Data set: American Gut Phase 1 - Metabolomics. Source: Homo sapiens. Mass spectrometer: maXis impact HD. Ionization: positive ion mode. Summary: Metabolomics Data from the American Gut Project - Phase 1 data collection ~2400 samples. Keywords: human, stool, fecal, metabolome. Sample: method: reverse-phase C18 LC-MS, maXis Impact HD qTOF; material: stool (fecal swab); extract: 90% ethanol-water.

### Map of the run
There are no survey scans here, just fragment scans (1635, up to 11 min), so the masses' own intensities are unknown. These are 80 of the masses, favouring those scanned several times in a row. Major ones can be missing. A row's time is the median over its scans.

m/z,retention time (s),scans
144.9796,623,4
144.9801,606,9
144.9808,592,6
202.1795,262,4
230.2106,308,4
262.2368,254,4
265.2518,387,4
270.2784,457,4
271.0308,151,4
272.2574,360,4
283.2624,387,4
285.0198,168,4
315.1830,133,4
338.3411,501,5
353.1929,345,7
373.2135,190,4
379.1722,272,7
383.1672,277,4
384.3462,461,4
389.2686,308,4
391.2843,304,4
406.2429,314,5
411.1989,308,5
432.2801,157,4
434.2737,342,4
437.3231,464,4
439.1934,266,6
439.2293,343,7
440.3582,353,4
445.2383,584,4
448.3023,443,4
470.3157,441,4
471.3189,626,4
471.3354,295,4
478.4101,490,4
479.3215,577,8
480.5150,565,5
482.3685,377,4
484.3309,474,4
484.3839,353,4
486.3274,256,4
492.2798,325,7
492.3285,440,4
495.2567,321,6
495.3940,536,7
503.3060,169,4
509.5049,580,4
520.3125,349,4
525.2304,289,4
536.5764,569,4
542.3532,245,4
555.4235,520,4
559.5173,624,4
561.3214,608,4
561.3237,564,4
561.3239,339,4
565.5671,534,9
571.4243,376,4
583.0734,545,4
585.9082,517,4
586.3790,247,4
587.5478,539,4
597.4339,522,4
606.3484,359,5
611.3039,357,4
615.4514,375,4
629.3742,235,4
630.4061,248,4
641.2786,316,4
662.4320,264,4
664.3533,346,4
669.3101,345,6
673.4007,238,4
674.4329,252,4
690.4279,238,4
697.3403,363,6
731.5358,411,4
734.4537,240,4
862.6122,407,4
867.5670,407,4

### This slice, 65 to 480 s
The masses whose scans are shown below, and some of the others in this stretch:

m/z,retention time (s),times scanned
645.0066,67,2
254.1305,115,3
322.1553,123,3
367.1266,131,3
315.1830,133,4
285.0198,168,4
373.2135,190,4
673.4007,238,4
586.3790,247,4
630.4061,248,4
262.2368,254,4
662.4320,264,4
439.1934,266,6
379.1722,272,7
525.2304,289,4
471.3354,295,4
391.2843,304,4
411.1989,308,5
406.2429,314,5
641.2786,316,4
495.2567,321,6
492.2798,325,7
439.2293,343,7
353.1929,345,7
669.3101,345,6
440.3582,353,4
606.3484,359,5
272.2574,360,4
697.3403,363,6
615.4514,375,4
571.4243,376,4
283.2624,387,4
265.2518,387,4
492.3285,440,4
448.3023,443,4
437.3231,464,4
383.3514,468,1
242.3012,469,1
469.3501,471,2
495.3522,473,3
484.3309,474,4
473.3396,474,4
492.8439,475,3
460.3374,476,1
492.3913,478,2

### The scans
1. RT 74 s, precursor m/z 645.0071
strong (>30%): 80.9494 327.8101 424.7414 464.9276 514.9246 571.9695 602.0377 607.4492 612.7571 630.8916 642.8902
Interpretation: Likely inorganic or metal-containing ion.

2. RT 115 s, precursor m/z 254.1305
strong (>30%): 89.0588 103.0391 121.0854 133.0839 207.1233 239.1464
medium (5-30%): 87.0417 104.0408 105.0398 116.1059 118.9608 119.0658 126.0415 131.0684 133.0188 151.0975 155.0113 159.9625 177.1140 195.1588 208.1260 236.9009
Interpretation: No formula scored well. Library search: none.

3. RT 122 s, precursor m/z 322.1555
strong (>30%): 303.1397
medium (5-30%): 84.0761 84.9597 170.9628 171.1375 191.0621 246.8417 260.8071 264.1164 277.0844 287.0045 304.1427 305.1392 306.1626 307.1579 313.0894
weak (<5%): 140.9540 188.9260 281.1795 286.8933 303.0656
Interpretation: Tentative composition C19H20N3O2+. A better scan would help confirm this.

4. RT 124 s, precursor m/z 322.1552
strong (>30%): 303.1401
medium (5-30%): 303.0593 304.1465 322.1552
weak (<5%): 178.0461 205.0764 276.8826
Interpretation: Tentative composition C19H20N3O2+. A better scan would help confirm this.

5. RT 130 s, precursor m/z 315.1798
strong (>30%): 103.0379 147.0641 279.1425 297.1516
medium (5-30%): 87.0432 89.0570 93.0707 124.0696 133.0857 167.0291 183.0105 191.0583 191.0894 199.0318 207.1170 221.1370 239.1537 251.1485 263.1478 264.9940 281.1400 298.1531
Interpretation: Fragments with one fitting formula: 103.0379 C4H7O3+, 87.0432 C4H7O2+. No formula scored well. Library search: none.

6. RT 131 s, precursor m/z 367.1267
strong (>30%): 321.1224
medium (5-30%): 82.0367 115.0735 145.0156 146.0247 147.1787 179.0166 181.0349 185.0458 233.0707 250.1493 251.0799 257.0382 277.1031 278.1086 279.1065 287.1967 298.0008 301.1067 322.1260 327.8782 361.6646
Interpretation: Tentative composition C20H19N2O5+. A better scan would help confirm this.
Annotated peaks:
  321.1224 = C19H17N2O3+ (CH2O2 lost)
  301.1067 = C17H17O5+ (C3H2N2 lost)
  251.0799 = C15H11N2O2+
  233.0707 = C15H9N2O+

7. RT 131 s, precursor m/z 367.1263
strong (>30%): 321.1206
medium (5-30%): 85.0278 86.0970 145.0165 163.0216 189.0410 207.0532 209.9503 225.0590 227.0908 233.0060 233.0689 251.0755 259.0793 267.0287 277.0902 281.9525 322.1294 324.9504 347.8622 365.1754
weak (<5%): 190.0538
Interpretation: Tentative composition C20H19N2O5+. A better scan would help confirm this.

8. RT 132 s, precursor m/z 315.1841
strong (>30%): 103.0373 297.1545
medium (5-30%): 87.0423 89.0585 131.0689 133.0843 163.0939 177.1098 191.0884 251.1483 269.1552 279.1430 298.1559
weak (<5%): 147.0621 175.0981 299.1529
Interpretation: Likely magnesium adduct ion: MgC15H31O3S+.

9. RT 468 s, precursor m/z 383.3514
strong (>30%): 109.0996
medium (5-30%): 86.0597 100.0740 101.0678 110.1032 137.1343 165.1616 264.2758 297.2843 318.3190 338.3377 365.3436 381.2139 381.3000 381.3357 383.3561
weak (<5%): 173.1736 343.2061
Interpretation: Ion formula C24H47O3+; adduct and structure open. A better scan would help confirm this. Some main peaks are unassigned, so the spectrum may be mixed.

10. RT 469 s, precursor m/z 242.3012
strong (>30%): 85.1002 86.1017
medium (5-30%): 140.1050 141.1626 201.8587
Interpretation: No formula scored well. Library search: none.

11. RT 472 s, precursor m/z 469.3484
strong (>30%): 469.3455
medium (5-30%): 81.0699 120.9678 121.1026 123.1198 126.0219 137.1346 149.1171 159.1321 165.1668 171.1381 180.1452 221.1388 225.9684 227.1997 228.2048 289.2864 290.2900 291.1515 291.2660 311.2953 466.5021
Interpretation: Mass differences fit C6H12O6 to 289.2864. Fragments with one fitting formula: 171.1381 C10H19O2+, 149.1171 C7H17O3+, 81.0699 C6H9+. No formula scored well. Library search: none.

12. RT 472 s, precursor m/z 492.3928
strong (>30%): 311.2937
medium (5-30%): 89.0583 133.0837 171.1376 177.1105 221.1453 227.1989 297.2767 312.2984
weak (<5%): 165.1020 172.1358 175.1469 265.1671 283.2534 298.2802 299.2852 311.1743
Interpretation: Tentative composition C26H54NO7+. This ion alone may not settle the call.
Annotated peaks:
  311.2937 = C20H39O2+
  297.2767 = C19H37O2+
  227.1989 = C14H27O2+
  175.1469 = C13H19+
  171.1376 = C10H19O2+

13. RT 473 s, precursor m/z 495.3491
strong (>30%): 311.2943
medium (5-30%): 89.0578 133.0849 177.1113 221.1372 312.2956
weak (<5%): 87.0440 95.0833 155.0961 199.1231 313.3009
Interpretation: Tentative composition C32H47O4+. A better scan would help confirm this.
Annotated peaks:
  311.2943 = C20H39O2+

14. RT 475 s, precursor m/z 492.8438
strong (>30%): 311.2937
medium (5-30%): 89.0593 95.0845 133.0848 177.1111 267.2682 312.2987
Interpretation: Fragments with one fitting formula: 95.0845 C7H11+, 89.0593 C4H9O2+. Commonly read as 89.0593 (polyethylene glycol unit), though other structures fit. No formula scored well. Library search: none.

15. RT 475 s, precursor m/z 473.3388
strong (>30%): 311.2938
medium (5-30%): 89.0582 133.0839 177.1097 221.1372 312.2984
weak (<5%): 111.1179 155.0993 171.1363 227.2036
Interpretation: [M+Na]+ of C31H46O2; a weak lead is Phylloquinone, CC(=CCC1=C(C)C(=O)c2ccccc2C1=O)CCCC(C)CCCC(C)CCCC(C)C or something close to it. A better scan would help confirm this.
Annotated peaks:
  311.2938 = C20H39O2+

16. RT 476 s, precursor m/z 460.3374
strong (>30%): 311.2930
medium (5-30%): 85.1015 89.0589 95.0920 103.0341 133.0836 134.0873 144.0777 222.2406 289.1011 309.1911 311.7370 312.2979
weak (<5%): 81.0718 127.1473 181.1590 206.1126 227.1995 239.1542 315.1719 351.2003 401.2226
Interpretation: Fragments with one fitting formula: 89.0589 C4H9O2+, 85.1015 C6H13+. No formula scored well. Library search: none.

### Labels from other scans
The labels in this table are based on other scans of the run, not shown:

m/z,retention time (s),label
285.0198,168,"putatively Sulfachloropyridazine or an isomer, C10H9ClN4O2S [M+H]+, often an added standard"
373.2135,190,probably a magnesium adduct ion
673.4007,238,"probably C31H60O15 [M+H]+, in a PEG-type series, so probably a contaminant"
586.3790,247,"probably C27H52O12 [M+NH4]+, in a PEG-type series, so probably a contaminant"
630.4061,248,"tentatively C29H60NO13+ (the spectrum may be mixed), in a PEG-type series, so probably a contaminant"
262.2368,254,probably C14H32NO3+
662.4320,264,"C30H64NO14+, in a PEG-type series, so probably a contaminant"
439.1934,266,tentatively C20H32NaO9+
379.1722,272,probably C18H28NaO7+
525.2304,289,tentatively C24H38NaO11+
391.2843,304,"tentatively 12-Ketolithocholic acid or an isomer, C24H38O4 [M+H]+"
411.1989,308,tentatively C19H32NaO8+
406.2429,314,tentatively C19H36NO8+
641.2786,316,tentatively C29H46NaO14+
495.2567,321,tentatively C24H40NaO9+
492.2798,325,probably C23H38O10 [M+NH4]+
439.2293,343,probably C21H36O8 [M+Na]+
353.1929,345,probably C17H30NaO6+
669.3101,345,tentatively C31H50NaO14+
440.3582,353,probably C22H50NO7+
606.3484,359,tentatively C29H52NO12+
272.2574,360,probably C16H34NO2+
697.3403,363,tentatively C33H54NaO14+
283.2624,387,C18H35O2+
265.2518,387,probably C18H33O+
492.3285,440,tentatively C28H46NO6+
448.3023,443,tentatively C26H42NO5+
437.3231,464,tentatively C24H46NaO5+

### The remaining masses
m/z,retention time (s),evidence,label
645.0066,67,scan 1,probably an inorganic or metal-containing ion
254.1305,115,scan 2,unknown
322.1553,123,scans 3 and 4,tentatively C19H20N3O2+
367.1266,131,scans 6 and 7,tentatively C20H19N2O5+
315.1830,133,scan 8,"probably a magnesium adduct ion, in a PEG-type series, so probably a contaminant"
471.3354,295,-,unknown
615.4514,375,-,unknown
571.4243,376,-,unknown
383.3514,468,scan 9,probably C24H47O3+ (the spectrum may be mixed)
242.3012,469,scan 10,unknown
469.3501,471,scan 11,unknown
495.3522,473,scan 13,"tentatively C32H47O4+, in a PEG-type series, so probably a contaminant"
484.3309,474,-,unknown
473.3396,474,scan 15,"tentatively Phylloquinone or an isomer, C31H46O2 [M+Na]+, though it lies in a PEG-type series"
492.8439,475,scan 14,unknown
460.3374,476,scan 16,unknown
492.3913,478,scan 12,tentatively C26H54NO7+